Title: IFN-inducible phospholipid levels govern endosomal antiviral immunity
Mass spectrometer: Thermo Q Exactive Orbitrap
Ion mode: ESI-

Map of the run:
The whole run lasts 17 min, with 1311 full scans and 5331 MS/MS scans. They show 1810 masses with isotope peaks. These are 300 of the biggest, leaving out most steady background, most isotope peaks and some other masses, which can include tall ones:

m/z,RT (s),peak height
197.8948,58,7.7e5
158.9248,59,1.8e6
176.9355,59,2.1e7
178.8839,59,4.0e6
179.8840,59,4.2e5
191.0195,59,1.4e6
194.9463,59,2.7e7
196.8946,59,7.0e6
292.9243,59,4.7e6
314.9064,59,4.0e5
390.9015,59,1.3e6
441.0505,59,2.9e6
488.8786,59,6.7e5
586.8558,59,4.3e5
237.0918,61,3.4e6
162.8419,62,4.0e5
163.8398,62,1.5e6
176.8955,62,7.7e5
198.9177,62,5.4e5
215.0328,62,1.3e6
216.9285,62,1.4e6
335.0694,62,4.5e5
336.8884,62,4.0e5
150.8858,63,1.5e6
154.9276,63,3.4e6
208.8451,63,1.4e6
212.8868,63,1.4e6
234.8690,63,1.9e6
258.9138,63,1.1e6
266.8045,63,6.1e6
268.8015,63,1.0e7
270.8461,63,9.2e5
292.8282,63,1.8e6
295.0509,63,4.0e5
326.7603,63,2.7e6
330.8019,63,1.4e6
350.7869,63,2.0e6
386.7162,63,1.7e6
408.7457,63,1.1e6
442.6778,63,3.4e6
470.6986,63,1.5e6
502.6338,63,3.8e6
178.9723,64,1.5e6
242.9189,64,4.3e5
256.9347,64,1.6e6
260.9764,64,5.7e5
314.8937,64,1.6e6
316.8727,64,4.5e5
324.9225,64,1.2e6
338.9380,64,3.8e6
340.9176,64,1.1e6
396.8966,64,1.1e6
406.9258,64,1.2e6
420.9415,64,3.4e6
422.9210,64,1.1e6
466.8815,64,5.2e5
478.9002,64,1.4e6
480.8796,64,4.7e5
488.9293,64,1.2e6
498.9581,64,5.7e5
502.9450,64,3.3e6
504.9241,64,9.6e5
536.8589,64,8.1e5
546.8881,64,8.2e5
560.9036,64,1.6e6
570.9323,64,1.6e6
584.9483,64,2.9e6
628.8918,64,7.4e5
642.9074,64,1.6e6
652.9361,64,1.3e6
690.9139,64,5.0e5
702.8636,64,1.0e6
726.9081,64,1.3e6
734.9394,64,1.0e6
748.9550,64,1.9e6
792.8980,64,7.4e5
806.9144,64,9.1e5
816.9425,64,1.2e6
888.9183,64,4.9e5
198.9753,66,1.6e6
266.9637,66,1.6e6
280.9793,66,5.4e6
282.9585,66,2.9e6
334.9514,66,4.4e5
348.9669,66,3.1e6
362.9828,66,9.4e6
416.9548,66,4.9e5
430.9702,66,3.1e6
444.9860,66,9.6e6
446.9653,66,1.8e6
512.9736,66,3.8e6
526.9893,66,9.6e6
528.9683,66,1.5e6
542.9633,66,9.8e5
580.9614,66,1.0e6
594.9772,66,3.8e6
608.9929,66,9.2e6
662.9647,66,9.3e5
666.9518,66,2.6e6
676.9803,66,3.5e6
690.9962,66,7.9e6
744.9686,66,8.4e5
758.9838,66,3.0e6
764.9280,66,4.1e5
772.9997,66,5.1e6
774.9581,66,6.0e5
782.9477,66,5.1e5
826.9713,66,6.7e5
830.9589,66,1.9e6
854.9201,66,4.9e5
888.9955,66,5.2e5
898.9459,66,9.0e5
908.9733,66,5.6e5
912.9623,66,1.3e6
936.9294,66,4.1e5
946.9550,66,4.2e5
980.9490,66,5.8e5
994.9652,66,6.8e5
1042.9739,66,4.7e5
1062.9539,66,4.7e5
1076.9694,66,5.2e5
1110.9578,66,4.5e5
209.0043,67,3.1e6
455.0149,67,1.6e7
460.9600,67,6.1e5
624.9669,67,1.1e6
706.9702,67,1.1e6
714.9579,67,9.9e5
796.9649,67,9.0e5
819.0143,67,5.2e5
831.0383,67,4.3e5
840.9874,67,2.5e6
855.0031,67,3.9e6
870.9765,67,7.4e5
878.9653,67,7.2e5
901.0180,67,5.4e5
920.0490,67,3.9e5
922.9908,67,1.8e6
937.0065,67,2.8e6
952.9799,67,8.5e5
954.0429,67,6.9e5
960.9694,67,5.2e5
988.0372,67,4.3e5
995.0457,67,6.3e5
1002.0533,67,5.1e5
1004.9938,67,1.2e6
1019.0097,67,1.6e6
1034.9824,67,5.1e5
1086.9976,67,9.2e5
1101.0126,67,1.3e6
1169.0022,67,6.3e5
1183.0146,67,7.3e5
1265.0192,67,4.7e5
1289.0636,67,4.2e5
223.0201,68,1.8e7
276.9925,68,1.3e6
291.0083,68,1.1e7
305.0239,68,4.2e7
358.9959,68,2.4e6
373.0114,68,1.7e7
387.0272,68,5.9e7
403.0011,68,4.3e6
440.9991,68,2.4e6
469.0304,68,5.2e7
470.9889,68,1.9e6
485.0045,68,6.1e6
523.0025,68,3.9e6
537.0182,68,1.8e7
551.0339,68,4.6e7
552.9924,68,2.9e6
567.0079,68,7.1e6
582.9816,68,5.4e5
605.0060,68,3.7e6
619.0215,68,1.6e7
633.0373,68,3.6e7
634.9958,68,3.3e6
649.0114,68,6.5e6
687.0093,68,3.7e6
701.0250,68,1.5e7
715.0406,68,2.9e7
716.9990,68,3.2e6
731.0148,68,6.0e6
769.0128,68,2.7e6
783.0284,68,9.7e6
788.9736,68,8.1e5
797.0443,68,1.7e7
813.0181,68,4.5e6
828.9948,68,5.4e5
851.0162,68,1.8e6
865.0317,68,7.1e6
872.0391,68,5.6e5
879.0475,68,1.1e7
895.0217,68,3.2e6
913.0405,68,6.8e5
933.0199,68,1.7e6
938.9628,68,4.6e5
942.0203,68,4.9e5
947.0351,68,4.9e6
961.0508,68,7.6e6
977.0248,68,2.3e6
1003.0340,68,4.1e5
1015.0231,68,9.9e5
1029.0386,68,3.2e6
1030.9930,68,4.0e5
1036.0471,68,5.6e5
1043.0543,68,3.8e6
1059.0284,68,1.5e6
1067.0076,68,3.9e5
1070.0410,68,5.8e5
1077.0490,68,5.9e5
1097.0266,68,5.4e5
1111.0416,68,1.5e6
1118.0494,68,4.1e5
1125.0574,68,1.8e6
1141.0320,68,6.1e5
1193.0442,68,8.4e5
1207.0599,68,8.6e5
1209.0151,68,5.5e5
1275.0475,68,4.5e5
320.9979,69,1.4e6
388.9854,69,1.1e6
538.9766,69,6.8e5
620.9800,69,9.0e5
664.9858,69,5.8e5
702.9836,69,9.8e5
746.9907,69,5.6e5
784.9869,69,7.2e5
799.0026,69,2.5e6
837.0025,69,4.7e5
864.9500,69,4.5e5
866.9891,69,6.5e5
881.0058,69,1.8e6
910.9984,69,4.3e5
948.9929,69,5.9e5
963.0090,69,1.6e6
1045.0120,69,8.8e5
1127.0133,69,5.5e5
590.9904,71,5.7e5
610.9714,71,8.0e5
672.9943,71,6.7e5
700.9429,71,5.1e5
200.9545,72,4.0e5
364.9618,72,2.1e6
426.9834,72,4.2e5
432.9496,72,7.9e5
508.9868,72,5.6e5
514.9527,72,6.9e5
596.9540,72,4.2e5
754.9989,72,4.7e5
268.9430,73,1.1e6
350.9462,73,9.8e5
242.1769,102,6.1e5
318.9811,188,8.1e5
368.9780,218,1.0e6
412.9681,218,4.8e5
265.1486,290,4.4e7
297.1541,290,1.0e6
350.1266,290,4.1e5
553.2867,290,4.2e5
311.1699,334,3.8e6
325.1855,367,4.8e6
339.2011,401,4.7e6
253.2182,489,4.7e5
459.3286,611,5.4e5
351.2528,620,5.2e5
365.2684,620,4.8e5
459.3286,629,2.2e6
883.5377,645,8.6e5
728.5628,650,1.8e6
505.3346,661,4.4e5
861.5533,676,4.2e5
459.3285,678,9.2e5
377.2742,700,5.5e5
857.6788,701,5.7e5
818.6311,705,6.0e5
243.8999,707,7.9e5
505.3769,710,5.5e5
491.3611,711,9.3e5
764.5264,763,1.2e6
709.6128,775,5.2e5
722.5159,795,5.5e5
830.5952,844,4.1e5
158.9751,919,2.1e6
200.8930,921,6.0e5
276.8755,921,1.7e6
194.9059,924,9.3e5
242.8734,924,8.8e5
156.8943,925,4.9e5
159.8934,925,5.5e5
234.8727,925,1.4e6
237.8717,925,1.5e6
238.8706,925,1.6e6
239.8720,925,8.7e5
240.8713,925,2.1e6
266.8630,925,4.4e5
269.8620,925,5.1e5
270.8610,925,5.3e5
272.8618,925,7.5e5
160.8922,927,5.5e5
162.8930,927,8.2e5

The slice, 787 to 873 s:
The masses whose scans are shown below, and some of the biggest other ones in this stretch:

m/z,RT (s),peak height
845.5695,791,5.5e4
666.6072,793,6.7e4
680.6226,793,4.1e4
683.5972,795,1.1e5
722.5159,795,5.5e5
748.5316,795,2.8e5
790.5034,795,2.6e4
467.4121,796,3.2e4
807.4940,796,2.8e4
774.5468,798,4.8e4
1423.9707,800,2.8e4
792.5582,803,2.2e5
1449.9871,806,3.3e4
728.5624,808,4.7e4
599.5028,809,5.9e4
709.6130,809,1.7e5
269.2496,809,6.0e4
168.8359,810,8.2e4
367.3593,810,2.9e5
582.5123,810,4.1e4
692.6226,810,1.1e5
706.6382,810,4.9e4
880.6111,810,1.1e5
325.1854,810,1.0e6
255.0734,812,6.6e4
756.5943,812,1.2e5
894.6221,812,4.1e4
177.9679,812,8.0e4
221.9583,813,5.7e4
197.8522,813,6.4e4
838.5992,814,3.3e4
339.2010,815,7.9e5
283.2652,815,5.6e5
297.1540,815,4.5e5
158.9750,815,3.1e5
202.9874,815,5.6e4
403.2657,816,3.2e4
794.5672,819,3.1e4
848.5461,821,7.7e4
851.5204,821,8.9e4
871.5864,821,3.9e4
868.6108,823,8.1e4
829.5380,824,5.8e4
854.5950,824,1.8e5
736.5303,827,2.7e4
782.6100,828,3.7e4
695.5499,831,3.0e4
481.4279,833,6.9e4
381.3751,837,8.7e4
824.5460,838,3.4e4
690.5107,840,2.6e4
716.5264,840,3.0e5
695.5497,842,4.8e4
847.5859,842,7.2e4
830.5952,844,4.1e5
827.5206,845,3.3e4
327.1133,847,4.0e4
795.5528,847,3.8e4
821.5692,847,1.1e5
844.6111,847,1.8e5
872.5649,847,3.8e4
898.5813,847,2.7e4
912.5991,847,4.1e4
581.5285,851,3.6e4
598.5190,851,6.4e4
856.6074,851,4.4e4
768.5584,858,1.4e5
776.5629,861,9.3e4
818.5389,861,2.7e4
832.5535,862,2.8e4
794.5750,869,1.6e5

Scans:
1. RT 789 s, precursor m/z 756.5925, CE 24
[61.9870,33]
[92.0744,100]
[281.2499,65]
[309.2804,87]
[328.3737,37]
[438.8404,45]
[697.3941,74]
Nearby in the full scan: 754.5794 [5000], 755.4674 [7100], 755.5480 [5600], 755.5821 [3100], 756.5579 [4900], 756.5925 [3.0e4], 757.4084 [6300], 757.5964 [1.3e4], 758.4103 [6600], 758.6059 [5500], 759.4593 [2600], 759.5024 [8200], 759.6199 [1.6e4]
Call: Ion formula C43H83NO7P-; adduct and structure open. This scan alone may not settle the call. Much of the strong signal is not assigned to this ion.

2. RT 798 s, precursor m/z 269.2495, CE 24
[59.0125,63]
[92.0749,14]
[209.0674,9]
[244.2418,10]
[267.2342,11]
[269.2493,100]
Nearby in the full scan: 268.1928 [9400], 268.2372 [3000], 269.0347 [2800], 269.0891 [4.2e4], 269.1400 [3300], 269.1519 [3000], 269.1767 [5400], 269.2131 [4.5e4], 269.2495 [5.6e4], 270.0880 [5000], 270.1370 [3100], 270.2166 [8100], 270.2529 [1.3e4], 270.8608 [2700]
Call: Ion C17H33O2-, likely [M-H]- of C17H34O2; structure open. The spectrum may be mixed.

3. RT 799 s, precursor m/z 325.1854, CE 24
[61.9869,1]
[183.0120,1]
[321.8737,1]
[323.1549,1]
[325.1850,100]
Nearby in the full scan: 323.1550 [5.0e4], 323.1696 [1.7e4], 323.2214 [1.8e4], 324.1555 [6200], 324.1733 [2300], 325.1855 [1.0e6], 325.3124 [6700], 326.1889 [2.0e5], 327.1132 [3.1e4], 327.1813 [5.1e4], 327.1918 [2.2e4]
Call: Ion formula C18H29O3S-; adduct and structure open. This scan alone may not settle the call.

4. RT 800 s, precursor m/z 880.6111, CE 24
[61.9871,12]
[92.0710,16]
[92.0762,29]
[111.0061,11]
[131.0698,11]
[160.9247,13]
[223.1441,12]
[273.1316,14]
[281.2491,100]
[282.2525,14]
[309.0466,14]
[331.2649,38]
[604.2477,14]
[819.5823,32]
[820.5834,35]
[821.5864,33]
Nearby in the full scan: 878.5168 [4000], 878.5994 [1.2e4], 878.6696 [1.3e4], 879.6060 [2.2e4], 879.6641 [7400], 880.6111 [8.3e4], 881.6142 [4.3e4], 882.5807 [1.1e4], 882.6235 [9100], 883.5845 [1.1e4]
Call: phosphatidylcholine; PC 18:1_22:4; C48H86NO8P; [M+HCOO]-. Chain lengths come from the fragments; sn-positions and double-bond positions are open.

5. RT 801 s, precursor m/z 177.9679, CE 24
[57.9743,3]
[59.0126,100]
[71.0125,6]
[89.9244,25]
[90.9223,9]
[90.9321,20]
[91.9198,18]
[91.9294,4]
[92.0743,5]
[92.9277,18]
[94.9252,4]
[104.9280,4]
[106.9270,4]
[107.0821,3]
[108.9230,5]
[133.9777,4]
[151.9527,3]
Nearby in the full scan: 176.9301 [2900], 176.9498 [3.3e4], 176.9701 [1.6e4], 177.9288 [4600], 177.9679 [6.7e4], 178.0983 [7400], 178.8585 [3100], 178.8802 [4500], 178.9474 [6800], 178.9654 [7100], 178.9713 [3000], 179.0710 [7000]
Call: Reads as inorganic or metal-containing ion.

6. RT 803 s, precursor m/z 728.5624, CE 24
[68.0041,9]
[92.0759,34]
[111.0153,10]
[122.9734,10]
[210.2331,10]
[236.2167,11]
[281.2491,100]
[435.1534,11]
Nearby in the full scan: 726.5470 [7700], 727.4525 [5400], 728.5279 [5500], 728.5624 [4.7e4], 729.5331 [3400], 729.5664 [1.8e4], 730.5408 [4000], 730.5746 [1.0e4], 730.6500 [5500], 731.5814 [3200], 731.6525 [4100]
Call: Ion C41H79NO7P-, likely [M-H]- of C41H80NO7P; structure open.

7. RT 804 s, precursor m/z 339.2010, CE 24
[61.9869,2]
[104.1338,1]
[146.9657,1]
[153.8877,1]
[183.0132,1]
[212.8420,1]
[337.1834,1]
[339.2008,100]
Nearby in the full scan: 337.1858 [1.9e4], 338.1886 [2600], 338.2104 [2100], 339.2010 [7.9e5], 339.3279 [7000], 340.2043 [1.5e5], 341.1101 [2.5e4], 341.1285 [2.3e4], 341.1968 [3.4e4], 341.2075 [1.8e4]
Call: Tentative composition C19H31O3S-. This scan alone may not settle the call.

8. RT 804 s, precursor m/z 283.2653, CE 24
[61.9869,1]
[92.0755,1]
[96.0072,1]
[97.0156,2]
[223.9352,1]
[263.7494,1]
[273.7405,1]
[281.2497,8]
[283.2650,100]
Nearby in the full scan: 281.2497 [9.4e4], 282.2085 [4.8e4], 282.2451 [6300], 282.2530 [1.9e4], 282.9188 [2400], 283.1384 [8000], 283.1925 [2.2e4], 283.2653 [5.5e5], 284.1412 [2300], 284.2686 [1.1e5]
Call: Ion formula C18H35O2-; adduct and structure open. Possibly formed in the source.

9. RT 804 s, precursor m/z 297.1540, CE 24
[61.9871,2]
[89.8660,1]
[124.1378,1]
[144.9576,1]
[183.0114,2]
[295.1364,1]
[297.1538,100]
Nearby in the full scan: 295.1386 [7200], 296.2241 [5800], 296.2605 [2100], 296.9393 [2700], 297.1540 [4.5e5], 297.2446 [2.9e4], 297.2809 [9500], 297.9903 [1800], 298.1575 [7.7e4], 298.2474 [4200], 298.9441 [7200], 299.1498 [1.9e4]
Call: Ion formula C16H25O3S-; adduct and structure open. This scan alone may not settle the call.

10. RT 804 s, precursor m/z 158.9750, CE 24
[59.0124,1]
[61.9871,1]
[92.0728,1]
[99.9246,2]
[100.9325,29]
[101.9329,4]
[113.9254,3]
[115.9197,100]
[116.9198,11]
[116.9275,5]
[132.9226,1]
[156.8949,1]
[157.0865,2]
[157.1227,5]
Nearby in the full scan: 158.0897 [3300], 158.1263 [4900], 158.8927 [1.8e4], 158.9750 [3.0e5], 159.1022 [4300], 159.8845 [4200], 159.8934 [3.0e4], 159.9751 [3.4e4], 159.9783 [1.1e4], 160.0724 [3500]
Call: Reads as inorganic or metal-containing ion.

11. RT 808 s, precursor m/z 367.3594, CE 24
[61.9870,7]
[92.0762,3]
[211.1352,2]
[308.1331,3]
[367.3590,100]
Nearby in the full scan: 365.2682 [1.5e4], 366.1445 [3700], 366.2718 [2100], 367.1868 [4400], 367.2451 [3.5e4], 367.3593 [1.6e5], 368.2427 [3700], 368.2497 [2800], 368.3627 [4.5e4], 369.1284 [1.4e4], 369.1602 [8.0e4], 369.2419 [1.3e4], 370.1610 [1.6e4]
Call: Tentative composition C24H47O2-.

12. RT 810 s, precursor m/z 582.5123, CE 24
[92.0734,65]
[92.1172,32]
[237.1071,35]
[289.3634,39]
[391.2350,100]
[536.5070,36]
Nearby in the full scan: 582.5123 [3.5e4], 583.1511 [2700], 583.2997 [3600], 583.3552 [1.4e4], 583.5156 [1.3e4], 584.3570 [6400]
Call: Tentative composition C35H68NO5-. Much of the strong signal is not assigned to this ion.

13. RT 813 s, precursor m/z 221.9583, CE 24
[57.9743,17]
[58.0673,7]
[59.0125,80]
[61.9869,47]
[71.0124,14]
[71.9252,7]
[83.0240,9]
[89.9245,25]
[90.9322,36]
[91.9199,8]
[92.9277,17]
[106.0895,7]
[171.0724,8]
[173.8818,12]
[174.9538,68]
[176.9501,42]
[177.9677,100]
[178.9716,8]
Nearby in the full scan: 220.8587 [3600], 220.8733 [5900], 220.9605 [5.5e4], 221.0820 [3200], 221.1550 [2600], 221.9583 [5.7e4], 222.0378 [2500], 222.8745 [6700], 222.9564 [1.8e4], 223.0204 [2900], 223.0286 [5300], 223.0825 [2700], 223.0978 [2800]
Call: Reads as inorganic or metal-containing ion.

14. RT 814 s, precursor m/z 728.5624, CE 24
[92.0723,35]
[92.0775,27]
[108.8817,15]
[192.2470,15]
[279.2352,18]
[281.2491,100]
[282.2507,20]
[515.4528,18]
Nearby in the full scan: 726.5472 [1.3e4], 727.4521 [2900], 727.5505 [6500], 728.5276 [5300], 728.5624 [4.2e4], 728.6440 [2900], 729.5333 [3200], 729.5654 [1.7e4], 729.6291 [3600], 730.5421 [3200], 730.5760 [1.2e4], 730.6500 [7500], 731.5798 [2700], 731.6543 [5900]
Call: Assigned ions: 281.2491 C18H33O2-, 92.0723 C3H10NO2-. Probably PE O-36:2, C41H80NO7P, as [M-H]-.

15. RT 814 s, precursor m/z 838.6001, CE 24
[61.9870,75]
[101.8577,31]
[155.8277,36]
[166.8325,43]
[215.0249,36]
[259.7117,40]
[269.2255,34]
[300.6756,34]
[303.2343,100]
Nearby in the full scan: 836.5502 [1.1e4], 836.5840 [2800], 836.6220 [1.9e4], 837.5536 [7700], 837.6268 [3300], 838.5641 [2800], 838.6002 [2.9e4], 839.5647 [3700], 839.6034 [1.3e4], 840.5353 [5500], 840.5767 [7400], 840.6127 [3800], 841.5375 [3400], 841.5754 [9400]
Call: Tentative composition C47H85NO9P-.

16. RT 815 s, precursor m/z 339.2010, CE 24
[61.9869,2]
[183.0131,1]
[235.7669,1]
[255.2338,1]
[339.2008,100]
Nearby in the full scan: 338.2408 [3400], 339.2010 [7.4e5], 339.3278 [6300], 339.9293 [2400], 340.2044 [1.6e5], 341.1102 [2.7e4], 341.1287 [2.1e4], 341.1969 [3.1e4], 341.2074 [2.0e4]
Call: Tentative composition C19H31O3S-. This scan alone may not settle the call.

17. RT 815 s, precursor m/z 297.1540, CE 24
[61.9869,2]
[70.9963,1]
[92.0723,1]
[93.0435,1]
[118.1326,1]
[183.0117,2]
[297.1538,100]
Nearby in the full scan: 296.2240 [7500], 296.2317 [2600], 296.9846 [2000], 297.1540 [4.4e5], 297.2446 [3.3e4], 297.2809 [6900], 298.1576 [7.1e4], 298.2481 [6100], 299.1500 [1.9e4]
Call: Fragments: 183.0117 C8H7O3S-, 70.9963 C3H3S-. Ion formula C16H25O3S-; adduct and structure open.

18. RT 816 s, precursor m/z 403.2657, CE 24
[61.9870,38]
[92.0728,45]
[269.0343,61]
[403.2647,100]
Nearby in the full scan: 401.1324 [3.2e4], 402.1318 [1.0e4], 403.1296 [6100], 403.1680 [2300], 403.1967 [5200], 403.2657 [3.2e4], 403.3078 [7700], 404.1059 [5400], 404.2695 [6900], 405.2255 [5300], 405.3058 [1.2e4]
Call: Ion formula C28H35O2-; adduct and structure open. Possibly formed in the source. Much of the strong signal is not assigned to this ion.

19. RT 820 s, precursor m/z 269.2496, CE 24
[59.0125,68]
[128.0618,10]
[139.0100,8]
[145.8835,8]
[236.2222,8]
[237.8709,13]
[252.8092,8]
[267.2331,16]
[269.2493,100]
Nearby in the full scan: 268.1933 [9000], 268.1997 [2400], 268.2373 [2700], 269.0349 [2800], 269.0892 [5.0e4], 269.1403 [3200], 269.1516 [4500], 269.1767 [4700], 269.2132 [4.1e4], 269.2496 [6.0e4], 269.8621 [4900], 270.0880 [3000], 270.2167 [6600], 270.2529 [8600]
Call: Ion C17H33O2-, likely [M-H]- of C17H34O2; structure open. The spectrum may be mixed.

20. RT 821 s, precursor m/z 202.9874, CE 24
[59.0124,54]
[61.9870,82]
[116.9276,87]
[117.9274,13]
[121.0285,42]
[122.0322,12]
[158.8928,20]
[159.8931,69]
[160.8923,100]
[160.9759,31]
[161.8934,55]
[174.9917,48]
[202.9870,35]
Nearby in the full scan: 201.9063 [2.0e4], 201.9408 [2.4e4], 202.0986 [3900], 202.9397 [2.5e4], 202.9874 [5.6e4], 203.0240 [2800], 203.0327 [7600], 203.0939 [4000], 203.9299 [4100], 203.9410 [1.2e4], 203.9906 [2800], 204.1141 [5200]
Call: Reads as inorganic or metal-containing ion. This scan alone may not settle the call.

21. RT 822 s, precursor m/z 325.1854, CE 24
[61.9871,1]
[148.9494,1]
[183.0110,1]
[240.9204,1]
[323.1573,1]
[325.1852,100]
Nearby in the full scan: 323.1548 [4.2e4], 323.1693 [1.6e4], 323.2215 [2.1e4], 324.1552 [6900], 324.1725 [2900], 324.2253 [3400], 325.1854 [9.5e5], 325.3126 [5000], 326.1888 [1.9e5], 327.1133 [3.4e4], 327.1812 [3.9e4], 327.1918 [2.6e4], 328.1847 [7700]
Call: Ion formula C18H29O3S-; adduct and structure open. This scan alone may not settle the call.

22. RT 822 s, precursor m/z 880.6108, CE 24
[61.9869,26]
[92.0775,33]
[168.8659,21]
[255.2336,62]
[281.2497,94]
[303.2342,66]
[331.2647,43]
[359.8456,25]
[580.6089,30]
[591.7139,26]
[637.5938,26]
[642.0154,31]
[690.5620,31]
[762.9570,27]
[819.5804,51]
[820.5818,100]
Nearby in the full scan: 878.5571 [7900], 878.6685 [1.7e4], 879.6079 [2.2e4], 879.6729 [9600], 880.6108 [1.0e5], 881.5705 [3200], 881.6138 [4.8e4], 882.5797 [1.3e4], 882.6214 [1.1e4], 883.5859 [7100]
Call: Peaks explained: 690.5620 C42H77NO4P-, 637.5938 C44H77O2-, 331.2647 C22H35O2-, 303.2342 C20H31O2-, 281.2497 C18H33O2-, 255.2336 C16H31O2-. Ion formula C49H87NO10P-; adduct and structure open. Class: Glycerophospholipids.

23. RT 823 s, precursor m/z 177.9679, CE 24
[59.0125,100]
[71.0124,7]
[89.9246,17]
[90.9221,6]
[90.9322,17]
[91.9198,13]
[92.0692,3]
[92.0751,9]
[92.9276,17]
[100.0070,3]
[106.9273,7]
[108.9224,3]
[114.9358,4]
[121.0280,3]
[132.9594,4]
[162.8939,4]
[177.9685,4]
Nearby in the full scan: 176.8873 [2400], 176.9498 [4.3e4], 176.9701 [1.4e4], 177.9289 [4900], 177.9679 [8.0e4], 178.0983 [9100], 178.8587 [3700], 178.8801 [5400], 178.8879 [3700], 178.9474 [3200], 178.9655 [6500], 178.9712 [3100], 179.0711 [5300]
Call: Reads as inorganic or metal-containing ion.

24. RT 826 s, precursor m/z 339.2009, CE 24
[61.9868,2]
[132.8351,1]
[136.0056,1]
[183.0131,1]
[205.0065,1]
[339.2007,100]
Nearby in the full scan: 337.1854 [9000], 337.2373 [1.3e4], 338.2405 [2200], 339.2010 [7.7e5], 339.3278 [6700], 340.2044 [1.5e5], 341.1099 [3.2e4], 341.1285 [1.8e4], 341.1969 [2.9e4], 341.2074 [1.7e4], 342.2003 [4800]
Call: Tentative composition C19H31O3S-. This scan alone may not settle the call.

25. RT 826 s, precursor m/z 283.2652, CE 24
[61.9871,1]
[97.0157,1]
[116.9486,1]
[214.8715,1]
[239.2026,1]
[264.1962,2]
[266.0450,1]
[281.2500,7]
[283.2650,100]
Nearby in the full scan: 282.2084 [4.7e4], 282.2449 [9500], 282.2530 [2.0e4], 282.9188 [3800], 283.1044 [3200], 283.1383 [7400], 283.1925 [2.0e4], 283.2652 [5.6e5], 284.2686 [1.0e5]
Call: Ion formula C18H35O2-; adduct and structure open. Possibly formed in the source.

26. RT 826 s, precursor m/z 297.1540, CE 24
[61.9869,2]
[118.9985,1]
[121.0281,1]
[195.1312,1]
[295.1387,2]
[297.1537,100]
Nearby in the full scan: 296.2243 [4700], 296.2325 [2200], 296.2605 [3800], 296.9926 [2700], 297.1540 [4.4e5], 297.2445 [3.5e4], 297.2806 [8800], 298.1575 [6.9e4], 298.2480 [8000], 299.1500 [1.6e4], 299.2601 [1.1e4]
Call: Ion formula C16H25O3S-; adduct and structure open. This scan alone may not settle the call.

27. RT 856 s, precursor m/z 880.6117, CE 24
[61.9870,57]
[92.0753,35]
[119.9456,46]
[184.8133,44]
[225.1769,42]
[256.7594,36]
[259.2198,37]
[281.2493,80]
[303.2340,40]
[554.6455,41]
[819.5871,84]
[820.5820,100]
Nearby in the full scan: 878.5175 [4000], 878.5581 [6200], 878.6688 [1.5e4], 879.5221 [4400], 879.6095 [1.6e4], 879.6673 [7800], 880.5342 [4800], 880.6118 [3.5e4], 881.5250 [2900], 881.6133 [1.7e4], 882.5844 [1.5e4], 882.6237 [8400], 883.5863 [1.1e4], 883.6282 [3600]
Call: Tentative composition C49H87NO10P-. This scan alone may not settle the call.

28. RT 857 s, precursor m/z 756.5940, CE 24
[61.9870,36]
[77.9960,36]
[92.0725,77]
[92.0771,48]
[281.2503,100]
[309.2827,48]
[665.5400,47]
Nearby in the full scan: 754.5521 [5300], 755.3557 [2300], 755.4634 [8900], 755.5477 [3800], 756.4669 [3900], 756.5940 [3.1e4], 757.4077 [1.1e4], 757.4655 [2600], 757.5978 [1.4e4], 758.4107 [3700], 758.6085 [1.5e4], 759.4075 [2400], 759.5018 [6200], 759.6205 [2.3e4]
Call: Tentative composition C43H83NO7P-.

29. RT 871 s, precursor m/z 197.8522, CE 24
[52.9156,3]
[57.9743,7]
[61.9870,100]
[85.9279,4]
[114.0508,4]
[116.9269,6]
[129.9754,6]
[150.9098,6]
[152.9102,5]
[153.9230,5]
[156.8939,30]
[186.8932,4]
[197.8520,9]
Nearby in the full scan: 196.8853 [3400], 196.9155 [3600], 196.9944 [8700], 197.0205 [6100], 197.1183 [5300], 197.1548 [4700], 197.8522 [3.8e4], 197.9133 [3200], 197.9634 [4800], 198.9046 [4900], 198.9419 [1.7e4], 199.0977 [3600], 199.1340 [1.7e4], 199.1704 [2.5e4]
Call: Reads as inorganic or metal-containing ion.

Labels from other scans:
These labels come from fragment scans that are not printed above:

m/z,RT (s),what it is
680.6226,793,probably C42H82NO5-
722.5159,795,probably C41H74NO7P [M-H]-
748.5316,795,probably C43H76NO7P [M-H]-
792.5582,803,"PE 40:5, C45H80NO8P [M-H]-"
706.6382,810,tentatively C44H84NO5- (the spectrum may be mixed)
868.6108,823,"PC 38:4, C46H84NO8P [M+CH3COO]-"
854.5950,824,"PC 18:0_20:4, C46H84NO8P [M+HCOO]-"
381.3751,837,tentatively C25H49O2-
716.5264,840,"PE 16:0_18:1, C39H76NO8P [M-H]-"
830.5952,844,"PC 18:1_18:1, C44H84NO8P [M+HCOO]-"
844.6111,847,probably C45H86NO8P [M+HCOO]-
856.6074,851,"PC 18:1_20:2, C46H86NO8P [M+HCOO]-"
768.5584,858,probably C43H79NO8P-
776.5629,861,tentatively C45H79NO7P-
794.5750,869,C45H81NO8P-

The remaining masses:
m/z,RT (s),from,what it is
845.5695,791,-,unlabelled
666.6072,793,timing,probably [M+HCOO]- of the molecule that gives 680.6226 (C40H79NO3)
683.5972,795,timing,probably [M+NO3]- of the molecule that gives 680.6226 (C40H79NO3)
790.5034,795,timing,probably [M-H+HCOONa]- of the molecule that gives 722.5159 (C41H74NO7P)
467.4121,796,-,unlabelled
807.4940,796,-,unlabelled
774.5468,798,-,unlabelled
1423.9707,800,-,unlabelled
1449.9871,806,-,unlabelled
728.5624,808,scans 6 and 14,"likely PE O-36:2, C41H80NO7P [M-H]-"
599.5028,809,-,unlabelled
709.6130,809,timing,probably [M+NO3]- of the molecule that gives 706.6382 (tentatively C42H81NO3)
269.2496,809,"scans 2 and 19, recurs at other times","probably C17H34O2 [M-H]- (the spectrum may be mixed) (perhaps background, or a peak's tail)"
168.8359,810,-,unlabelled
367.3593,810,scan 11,tentatively C24H47O2-
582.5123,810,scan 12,tentatively C35H68NO5- (the spectrum may be mixed)
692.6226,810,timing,probably [M+HCOO]- of the molecule that gives 706.6382 (tentatively C42H81NO3)
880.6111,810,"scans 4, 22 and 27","PC 18:1_22:4, C48H86NO8P [M+HCOO]-"
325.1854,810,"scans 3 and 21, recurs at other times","probably C18H29O3S- (perhaps background, or a peak's tail)"
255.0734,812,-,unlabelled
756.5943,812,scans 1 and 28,probably C43H83NO7P- (the spectrum may be mixed)
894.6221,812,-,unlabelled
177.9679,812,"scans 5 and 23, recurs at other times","probably an inorganic or metal-containing ion (perhaps background, or a peak's tail)"
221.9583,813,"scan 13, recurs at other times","probably an inorganic or metal-containing ion (perhaps background, or a peak's tail)"
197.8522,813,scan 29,probably an inorganic or metal-containing ion
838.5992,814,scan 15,tentatively C47H85NO9P-
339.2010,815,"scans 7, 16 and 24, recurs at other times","tentatively C19H31O3S- (perhaps background, or a peak's tail)"
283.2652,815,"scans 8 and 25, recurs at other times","probably C18H35O2- (perhaps background, or a peak's tail)"
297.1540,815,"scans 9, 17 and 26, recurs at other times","probably C16H25O3S- (perhaps background, or a peak's tail)"
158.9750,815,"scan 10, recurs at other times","probably an inorganic or metal-containing ion (perhaps background, or a peak's tail)"
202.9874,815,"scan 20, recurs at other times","probably an inorganic or metal-containing ion (perhaps background, or a peak's tail)"
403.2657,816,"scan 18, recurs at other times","probably C28H35O2- (the spectrum may be mixed) (perhaps background, or a peak's tail)"
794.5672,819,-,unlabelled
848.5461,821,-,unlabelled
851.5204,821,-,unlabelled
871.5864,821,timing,probably [M+NO3]- of the molecule that gives 854.5950 (PC 18:0_20:4)
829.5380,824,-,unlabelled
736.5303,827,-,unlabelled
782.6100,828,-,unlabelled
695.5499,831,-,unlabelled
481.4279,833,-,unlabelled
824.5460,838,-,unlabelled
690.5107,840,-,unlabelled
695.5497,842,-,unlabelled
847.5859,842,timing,probably [M+NO3]- of the molecule that gives 830.5952 (PC 18:1_18:1)
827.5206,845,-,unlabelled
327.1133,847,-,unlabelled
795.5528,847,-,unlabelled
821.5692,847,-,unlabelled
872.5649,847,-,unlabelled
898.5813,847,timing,probably [M+HCOO+HCOONa]- of the molecule that gives 830.5952 (PC 18:1_18:1)
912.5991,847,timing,probably [M+HCOO+HCOONa]- of the molecule that gives 844.6111 (C45H86NO8P)
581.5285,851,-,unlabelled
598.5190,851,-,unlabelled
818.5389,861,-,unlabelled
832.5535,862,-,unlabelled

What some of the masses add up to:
- At 793 s, 3 masses probably come from one molecule, C40H79NO3: 680.6226 [M+CH3COO]-, 666.6072 [M+HCOO]- and 683.5972 [M+NO3]-.
- At 795 s, 2 masses probably come from one molecule, C41H74NO7P: 722.5159 [M-H]- and 790.5034 [M-H+HCOONa]-.
- At 810 s, 3 masses probably come from one molecule, C42H81NO3: 706.6382 [M+CH3COO]-, 692.6226 [M+HCOO]- and 709.6130 [M+NO3]-.
- At 824 s, 2 masses probably come from one molecule, PC 18:0_20:4 (C46H84NO8P): 854.5950 [M+HCOO]- and 871.5864 [M+NO3]-.
- At 844 s, 3 masses probably come from one molecule, PC 18:1_18:1 (C44H84NO8P): 830.5952 [M+HCOO]-, 847.5859 [M+NO3]- and 898.5813 [M+HCOO+HCOONa]-.
- At 847 s, 2 masses probably come from one molecule, C45H86NO8P: 844.6111 [M+HCOO]- and 912.5991 [M+HCOO+HCOONa]-.